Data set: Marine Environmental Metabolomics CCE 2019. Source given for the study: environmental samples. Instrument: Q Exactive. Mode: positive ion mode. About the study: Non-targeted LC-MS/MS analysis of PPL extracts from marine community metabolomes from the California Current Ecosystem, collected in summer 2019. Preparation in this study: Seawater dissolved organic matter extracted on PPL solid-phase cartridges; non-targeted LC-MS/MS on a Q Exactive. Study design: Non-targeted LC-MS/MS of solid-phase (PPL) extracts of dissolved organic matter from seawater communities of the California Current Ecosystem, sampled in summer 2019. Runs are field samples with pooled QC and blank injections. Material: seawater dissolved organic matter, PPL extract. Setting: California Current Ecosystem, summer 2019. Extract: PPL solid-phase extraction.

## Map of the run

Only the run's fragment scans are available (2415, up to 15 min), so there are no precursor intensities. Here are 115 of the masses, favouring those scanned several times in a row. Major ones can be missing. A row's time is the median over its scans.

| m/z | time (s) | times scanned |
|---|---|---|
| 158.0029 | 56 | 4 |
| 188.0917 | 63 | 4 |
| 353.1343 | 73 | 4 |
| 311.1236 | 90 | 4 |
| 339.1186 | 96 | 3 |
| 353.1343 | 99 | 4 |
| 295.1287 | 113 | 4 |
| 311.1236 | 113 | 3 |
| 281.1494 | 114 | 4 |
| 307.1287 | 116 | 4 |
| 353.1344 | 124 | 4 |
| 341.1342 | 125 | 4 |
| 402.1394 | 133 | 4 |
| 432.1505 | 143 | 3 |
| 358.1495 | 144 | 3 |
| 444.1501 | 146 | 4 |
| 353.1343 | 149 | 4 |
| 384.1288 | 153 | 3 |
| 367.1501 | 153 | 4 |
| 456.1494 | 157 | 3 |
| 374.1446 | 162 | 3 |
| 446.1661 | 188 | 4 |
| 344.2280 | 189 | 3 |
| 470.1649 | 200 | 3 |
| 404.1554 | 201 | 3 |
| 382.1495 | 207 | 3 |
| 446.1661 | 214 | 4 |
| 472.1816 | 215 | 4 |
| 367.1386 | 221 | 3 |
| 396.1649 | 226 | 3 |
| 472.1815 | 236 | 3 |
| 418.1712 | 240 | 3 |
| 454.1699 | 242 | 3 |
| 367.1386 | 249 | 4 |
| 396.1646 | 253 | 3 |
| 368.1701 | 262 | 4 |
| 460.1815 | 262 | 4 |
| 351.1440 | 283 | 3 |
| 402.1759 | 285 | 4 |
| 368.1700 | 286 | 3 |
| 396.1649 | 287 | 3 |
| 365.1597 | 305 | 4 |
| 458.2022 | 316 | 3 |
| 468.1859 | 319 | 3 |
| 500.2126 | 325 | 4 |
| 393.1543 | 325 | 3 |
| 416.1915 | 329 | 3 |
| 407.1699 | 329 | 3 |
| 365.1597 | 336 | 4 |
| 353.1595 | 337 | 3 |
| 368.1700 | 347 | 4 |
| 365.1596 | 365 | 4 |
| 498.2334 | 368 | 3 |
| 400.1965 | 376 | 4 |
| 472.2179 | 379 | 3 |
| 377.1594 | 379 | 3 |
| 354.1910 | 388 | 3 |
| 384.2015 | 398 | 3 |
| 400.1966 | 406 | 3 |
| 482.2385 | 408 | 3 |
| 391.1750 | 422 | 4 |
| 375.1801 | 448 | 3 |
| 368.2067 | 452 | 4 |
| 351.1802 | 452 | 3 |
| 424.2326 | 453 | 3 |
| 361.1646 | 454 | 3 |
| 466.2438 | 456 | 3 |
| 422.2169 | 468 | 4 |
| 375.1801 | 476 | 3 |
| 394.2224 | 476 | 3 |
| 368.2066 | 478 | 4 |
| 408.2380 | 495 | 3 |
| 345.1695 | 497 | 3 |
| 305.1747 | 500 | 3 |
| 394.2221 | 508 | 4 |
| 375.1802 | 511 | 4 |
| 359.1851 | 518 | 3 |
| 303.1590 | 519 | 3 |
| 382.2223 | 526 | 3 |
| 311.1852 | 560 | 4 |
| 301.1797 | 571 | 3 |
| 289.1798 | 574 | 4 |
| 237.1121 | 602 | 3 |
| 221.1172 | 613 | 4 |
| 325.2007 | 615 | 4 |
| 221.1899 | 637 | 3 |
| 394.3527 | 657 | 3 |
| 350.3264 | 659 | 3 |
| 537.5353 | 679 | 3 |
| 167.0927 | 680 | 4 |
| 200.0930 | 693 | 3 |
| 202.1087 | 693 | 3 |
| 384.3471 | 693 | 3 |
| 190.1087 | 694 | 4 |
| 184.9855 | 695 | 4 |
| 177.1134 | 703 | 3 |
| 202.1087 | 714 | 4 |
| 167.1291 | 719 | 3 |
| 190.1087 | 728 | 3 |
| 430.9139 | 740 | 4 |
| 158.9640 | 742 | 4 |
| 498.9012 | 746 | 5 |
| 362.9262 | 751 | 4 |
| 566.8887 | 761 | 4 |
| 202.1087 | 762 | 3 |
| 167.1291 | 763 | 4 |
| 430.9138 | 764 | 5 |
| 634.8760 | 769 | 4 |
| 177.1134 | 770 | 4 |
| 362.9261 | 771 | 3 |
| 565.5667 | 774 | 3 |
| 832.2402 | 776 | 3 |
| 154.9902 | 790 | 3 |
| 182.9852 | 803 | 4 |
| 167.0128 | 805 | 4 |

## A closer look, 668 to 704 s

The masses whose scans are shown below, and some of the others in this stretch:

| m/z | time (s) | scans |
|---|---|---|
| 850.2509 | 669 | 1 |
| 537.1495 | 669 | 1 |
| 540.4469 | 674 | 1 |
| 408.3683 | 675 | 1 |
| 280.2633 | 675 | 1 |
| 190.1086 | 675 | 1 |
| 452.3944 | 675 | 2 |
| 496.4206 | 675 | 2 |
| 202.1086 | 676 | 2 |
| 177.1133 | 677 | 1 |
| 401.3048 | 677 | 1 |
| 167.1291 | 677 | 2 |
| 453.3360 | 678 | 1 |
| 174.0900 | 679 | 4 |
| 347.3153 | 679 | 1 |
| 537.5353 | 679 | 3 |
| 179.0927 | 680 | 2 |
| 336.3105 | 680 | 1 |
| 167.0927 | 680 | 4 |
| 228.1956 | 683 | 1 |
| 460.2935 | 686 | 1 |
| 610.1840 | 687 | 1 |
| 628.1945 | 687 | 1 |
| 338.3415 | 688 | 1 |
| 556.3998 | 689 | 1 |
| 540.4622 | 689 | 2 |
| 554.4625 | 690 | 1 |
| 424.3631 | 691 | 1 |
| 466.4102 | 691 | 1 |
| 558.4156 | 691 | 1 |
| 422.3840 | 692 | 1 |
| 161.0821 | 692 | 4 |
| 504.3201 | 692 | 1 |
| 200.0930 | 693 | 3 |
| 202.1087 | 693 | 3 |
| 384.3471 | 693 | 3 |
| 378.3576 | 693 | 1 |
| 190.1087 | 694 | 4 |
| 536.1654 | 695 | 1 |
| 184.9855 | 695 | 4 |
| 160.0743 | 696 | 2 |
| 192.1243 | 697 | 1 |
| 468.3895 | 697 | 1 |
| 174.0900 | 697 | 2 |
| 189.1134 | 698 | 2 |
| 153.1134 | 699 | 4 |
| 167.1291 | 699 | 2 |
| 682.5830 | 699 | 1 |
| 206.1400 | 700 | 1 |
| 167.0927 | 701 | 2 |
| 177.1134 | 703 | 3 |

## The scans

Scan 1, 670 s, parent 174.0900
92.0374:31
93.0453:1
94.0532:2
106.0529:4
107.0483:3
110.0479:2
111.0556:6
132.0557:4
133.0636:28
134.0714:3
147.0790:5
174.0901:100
Losses from the precursor: HCN to 147.0790. Small ions: 134.0714 C7H8N3+, 132.0557 C7H6N3+. Formula: undetermined. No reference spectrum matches.

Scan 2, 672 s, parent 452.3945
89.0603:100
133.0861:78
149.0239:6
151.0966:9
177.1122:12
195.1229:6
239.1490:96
[M+NH4]+ of C24H50O6; probably CCCCCCCCCCCCCCOCCOCCOCCOCCOCCO or a near isomer. Class: Organooxygen compounds.
Fragment ions:
151.0966: C6H15O4+
195.1229: C8H19O5+
239.1490: C10H23O6+

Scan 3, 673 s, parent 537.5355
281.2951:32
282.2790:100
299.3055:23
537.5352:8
[M+H]+ of C34H68N2O2; probably N-[2-(hexadecanoylamino)ethyl]hexadecanamide, CCCCCCCCCCCCCCCC(=O)NCCNC(=O)CCCCCCCCCCCCCCC or a near isomer.
Fragment ions:
281.2951: C18H37N2+
282.2790: C18H36NO+
299.3055: C18H39N2O+
537.5352: C34H69N2O2+ precursor

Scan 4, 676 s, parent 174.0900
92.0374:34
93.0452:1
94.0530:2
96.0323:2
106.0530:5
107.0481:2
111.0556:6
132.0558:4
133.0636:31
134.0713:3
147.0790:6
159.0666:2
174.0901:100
Losses from the precursor: HCN to 147.0790. Small ions: 134.0713 C7H8N3+, 132.0558 C7H6N3+. Formula: undetermined. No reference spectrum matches.

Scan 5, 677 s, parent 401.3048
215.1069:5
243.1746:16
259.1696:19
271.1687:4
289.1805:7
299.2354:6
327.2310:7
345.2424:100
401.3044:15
Ion C26H41O3+, likely [M+H]+ of C26H40O3; structure open.
Fragment ions:
215.1069: C14H15O2+
243.1746: C17H23O+
259.1696: C17H23O2+
289.1805: C18H25O3+
345.2424: C22H33O3+ loss of C4H8
401.3044: C26H41O3+ precursor

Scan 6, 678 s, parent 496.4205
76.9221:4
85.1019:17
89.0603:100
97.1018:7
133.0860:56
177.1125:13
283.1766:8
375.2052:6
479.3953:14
Tentatively 3,6,9,12,15,18-Hexaoxadotriacontan-1-ol, CCCCCCCCCCCCCCOCCOCCOCCOCCOCCOCCO or a related isomer (C26H54O7, [M+NH4]+). Class: Organooxygen compounds.
Fragment ions:
85.1019: C6H13+
97.1018: C7H13+
283.1766: C12H27O7+
479.3953: C26H55O7+ loss of NH3

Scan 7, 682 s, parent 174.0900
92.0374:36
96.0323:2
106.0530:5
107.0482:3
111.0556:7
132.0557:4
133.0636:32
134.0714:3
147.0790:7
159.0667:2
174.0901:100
Losses from the precursor: HCN to 147.0790. Small ions: 134.0714 C7H8N3+, 132.0557 C7H6N3+. Formula: undetermined. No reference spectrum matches.

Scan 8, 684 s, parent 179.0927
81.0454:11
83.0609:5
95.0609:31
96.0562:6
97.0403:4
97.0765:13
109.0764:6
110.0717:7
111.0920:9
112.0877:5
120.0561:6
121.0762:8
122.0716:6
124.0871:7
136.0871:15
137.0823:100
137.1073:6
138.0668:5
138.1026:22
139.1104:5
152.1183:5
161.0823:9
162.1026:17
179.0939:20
Ion C8H11N4O+, likely [M+H]+ of C8H10N4O; structure open.
Fragment ions:
81.0454: C4H5N2+ loss of C4H6N2O
83.0609: C4H7N2+ loss of C4H4N2O
95.0609: C5H7N2+ loss of C3H4N2O
96.0562: C4H6N3+ loss of C4H5NO
97.0403: C4H5N2O+ loss of C4H6N2
97.0765: C5H9N2+ loss of C3H2N2O
109.0764: C6H9N2+ loss of C2H2N2O
110.0717: C5H8N3+ loss of C3H3NO
111.0920: C6H11N2+ loss of C2N2O
112.0877: C5H10N3+ loss of C3HNO
120.0561: C6H6N3+ loss of C2H5NO
121.0762: C7H9N2+ loss of CH2N2O
122.0716: C6H8N3+ loss of C2H3NO
124.0871: C6H10N3+ loss of C2HNO
136.0871: C7H10N3+ loss of HNCO
137.0823: C6H9N4+ loss of C2H2O
138.0668: C6H8N3O+ loss of C2H3N
161.0823: C8H9N4+ loss of H2O
179.0939: C8H11N4O+ precursor

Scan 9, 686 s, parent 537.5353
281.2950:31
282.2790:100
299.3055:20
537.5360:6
[M+H]+ of C34H68N2O2; probably N-[2-(hexadecanoylamino)ethyl]hexadecanamide, CCCCCCCCCCCCCCCC(=O)NCCNC(=O)CCCCCCCCCCCCCCC or a near isomer. Class: Fatty Acyls.
Fragment ions:
281.2950: C18H37N2+
282.2790: C18H36NO+
537.5360: C34H69N2O2+ precursor

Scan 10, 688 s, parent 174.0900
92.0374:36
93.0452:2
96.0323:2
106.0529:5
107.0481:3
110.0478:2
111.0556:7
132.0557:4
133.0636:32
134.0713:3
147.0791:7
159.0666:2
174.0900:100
Losses from the precursor: HCN to 147.0791. Small ions: 134.0713 C7H8N3+, 132.0557 C7H6N3+. Formula: undetermined. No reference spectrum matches.

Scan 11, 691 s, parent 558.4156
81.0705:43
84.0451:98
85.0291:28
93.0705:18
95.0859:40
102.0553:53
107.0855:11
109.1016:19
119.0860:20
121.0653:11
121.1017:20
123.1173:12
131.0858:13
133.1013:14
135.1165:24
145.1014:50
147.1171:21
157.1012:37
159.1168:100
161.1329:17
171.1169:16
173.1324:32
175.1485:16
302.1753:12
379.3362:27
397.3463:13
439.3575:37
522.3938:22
Ion formula C34H56NO5+; adduct and structure open.
Fragment ions:
81.0705: C6H9+
84.0451: C4H6NO+
85.0291: C4H5O2+
93.0705: C7H9+
95.0859: C7H11+
102.0553: C4H8NO2+
107.0855: C8H11+
109.1016: C8H13+
119.0860: C9H11+
121.0653: C8H9O+
121.1017: C9H13+
123.1173: C9H15+
131.0858: C10H11+
133.1013: C10H13+
135.1165: C10H15+
145.1014: C11H13+
147.1171: C11H15+
157.1012: C12H13+
159.1168: C12H15+
161.1329: C12H17+
171.1169: C13H15+
173.1324: C13H17+
175.1485: C13H19+
302.1753: C18H24NO3+
379.3362: C28H43+
397.3463: C28H45O+
439.3575: C30H47O2+

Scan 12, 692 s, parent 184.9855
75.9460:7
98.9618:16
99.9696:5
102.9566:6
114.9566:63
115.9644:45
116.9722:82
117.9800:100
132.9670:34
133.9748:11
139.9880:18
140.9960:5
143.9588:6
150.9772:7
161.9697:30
Likely inorganic or metal-containing ion.

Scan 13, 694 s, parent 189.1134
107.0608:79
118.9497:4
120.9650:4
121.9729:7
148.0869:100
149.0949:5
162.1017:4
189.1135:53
Ion formula C10H13N4+; adduct and structure open.
Fragment ions:
107.0608: C6H7N2+ loss of C4H6N2
148.0869: C8H10N3+ loss of C2H3N
189.1135: C10H13N4+ precursor

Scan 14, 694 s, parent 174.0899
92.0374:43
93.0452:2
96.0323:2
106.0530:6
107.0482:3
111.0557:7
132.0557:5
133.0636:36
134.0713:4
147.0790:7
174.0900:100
Losses from the precursor: HCN to 147.0790. Small ions: 134.0713 C7H8N3+, 132.0557 C7H6N3+. Formula: undetermined. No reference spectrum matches.

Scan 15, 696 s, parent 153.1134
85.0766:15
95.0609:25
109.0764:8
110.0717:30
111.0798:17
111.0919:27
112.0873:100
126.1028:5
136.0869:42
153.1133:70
Ion formula C7H13N4+; adduct and structure open.
Fragment ions:
85.0766: C4H9N2+ loss of C3H4N2
95.0609: C5H7N2+ loss of C2H6N2
109.0764: C6H9N2+ loss of CH4N2
110.0717: C5H8N3+ loss of C2H5N
111.0919: C6H11N2+ loss of CH2N2
112.0873: C5H10N3+ loss of C2H3N
126.1028: C6H12N3+ loss of HCN
136.0869: C7H10N3+ loss of NH3
153.1133: C7H13N4+ precursor

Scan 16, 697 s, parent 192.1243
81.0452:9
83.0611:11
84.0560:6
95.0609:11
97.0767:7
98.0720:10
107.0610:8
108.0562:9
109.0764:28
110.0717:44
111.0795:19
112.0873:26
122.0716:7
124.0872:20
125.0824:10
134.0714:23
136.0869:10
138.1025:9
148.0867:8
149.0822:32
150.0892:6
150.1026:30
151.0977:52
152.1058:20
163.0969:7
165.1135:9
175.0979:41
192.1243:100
Ion formula C9H14N5+; adduct and structure open.
Fragment ions:
81.0452: C4H5N2+
83.0611: C4H7N2+
84.0560: C3H6N3+
95.0609: C5H7N2+ loss of C4H7N3
97.0767: C5H9N2+ loss of C4H5N3
98.0720: C4H8N3+ loss of C5H6N2
107.0610: C6H7N2+ loss of C3H7N3
108.0562: C5H6N3+ loss of C4H8N2
109.0764: C6H9N2+ loss of C3H5N3
110.0717: C5H8N3+ loss of C4H6N2
112.0873: C5H10N3+ loss of C4H4N2
122.0716: C6H8N3+ loss of C3H6N2
124.0872: C6H10N3+ loss of C3H4N2
125.0824: C5H9N4+ loss of C4H5N
134.0714: C7H8N3+ loss of C2H6N2
136.0869: C7H10N3+ loss of C2H4N2
138.1025: C7H12N3+ loss of C2H2N2
148.0867: C8H10N3+ loss of CH4N2
149.0822: C7H9N4+ loss of C2H5N
150.1026: C8H12N3+ loss of CH2N2
151.0977: C7H11N4+ loss of C2H3N
152.1058: C7H12N4+•
165.1135: C8H13N4+ loss of HCN
175.0979: C9H11N4+ loss of NH3
192.1243: C9H14N5+ precursor

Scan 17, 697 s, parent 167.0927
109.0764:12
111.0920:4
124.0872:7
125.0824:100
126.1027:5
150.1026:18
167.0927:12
Ion C7H11N4O+, likely [M+H]+ of C7H10N4O; structure open. Class: Organonitrogen compounds.
Candidates for C7H10N4O [M+H]+, with the chance of each:
CC(=O)Nc1nc(C)nc(C)n1 (in silico): 6%
CC(=O)Nc1nnc(C)c(C)n1 (in silico): 5%
N-[6-(methylamino)pyrimidin-4-yl]acetamide, CNc1cc(NC(C)=O)ncn1: 4%
something else: 85%
Fragment ions:
109.0764: C6H9N2+ loss of CH2N2O
111.0920: C6H11N2+ loss of CN2O
124.0872: C6H10N3+ loss of HNCO
125.0824: C5H9N4+ loss of C2H2O
167.0927: C7H11N4O+ precursor

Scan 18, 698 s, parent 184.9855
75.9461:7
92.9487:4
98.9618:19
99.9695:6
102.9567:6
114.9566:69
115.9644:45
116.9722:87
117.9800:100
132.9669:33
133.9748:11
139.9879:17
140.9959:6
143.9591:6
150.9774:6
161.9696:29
Likely inorganic or metal-containing ion.

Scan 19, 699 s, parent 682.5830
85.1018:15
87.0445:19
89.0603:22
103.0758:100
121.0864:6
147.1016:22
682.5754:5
Ion C37H80NO9+, likely [M+NH4]+ of C37H76O9; structure open.
Fragment ions:
85.1018: C6H13+
87.0445: C4H7O2+
103.0758: C5H11O2+
121.0864: C5H13O3+
147.1016: C7H15O3+

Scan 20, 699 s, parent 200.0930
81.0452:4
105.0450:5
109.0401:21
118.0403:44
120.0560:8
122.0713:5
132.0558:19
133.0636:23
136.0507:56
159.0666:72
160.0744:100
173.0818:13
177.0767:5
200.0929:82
Ion formula C10H10N5+; adduct and structure open.
Fragment ions:
81.0452: C4H5N2+
105.0450: C6H5N2+ loss of C4H5N3
118.0403: C6H4N3+ loss of C4H6N2
120.0560: C6H6N3+ loss of C4H4N2
122.0713: C6H8N3+ loss of C4H2N2
132.0558: C7H6N3+ loss of C3H4N2
133.0636: C7H7N3+•
159.0666: C8H7N4+ loss of C2H3N
160.0744: C8H8N4+•
173.0818: C9H9N4+ loss of HCN
200.0929: C10H10N5+ precursor

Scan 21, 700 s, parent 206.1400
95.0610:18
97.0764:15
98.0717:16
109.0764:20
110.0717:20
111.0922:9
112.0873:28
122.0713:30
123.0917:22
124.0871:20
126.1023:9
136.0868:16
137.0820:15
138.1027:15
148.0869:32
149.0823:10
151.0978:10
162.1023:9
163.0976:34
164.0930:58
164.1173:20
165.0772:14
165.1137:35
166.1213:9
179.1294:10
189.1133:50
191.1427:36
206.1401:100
Ion formula C10H16N5+; adduct and structure open.
Fragment ions:
95.0610: C5H7N2+
97.0764: C5H9N2+
98.0717: C4H8N3+
109.0764: C6H9N2+ loss of C4H7N3
110.0717: C5H8N3+ loss of C5H8N2
111.0922: C6H11N2+ loss of C4H5N3
112.0873: C5H10N3+ loss of C5H6N2
122.0713: C6H8N3+ loss of C4H8N2
123.0917: C7H11N2+ loss of C3H5N3
124.0871: C6H10N3+ loss of C4H6N2
126.1023: C6H12N3+ loss of C4H4N2
136.0868: C7H10N3+ loss of C3H6N2
137.0820: C6H9N4+ loss of C4H7N
138.1027: C7H12N3+ loss of C3H4N2
148.0869: C8H10N3+ loss of C2H6N2
149.0823: C7H9N4+ loss of C3H7N
151.0978: C7H11N4+ loss of C3H5N
162.1023: C9H12N3+ loss of CH4N2
163.0976: C8H11N4+ loss of C2H5N
164.0930: C7H10N5+ loss of C3H6
165.1137: C8H13N4+ loss of C2H3N
166.1213: C8H14N4+•
179.1294: C9H15N4+ loss of HCN
189.1133: C10H13N4+ loss of NH3
206.1401: C10H16N5+ precursor

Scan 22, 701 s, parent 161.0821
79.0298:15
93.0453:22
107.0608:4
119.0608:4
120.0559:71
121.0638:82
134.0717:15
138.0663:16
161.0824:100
Ion formula C8H9N4+; adduct and structure open.
Fragment ions:
79.0298: C4H3N2+ loss of C4H6N2
93.0453: C5H5N2+ loss of C3H4N2
107.0608: C6H7N2+ loss of C2H2N2
119.0608: C7H7N2+ loss of CH2N2
120.0559: C6H6N3+ loss of C2H3N
121.0638: C6H7N3+•
134.0717: C7H8N3+ loss of HCN
161.0824: C8H9N4+ precursor

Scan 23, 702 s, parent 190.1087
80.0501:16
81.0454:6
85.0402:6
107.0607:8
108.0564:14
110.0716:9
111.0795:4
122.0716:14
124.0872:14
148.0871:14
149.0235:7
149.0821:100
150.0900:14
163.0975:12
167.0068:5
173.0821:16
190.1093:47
Ion formula C9H12N5+; adduct and structure open.
Fragment ions:
80.0501: C5H6N+
81.0454: C4H5N2+
107.0607: C6H7N2+ loss of C3H5N3
108.0564: C5H6N3+ loss of C4H6N2
110.0716: C5H8N3+ loss of C4H4N2
122.0716: C6H8N3+ loss of C3H4N2
124.0872: C6H10N3+ loss of C3H2N2
148.0871: C8H10N3+ loss of CH2N2
149.0821: C7H9N4+ loss of C2H3N
150.0900: C7H10N4+•
163.0975: C8H11N4+ loss of HCN
173.0821: C9H9N4+ loss of NH3
190.1093: C9H12N5+ precursor

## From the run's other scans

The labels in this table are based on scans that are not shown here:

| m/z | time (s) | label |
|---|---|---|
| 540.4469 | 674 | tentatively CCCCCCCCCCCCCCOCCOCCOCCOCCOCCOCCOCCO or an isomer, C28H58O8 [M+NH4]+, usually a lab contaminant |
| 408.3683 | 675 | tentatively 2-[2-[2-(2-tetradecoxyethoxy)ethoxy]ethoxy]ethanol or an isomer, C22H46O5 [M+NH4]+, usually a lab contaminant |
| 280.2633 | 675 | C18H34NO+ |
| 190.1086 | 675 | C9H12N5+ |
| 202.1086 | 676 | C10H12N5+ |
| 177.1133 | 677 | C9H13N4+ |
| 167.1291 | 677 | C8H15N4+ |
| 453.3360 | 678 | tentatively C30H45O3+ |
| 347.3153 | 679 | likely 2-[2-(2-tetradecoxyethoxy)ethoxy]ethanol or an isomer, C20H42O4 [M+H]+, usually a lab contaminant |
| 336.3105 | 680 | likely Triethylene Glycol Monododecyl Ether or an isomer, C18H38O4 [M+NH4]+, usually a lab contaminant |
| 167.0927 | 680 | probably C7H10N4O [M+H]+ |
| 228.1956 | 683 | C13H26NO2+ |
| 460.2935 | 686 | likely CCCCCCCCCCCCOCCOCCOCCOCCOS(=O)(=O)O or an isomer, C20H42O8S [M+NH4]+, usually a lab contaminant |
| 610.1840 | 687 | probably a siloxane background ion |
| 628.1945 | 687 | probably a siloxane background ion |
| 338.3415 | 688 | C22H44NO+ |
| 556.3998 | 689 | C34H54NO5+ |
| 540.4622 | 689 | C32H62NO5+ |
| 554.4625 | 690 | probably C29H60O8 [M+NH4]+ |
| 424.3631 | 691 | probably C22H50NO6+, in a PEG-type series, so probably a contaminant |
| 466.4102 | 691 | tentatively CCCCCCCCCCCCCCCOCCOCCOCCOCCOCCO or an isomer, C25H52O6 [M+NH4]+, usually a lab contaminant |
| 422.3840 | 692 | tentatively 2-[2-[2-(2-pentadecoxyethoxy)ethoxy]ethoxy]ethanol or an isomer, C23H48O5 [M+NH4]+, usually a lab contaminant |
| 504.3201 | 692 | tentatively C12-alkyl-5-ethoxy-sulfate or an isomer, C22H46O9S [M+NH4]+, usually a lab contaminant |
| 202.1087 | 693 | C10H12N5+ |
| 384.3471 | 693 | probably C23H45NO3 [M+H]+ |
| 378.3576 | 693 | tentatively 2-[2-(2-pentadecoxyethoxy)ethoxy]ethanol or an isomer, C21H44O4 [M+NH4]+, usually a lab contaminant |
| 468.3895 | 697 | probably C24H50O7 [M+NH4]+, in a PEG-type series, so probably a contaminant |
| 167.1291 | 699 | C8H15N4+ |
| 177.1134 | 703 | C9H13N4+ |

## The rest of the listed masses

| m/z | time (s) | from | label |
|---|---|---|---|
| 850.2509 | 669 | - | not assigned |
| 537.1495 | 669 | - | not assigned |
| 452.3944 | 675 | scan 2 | likely CCCCCCCCCCCCCCOCCOCCOCCOCCOCCO or an isomer, C24H50O6 [M+NH4]+, usually a lab contaminant |
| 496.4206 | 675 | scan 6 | tentatively 3,6,9,12,15,18-Hexaoxadotriacontan-1-ol or an isomer, C26H54O7 [M+NH4]+, usually a lab contaminant |
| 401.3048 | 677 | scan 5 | probably C26H40O3 [M+H]+ |
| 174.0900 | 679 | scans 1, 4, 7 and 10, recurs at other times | not assigned (perhaps background, or a peak's tail) |
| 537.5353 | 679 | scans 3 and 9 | likely N-[2-(hexadecanoylamino)ethyl]hexadecanamide or an isomer, C34H68N2O2 [M+H]+, usually a lab contaminant |
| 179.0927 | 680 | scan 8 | probably C8H10N4O [M+H]+ |
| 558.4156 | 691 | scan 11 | C34H56NO5+ |
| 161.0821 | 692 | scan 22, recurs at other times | C8H9N4+ (perhaps background, or a peak's tail) |
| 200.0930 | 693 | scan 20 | C10H10N5+ |
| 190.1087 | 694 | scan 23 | C9H12N5+ |
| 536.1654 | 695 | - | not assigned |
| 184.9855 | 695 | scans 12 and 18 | probably an inorganic or metal-containing ion |
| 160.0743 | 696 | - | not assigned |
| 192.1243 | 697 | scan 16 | C9H14N5+ |
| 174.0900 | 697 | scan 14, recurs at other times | not assigned (perhaps background, or a peak's tail) |
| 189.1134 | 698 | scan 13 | C10H13N4+ |
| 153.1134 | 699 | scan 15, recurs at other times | C7H13N4+ (perhaps background, or a peak's tail) |
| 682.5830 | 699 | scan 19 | probably C37H76O9 [M+NH4]+ |
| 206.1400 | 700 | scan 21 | C10H16N5+ |
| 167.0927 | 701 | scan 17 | probably C7H10N4O [M+H]+ |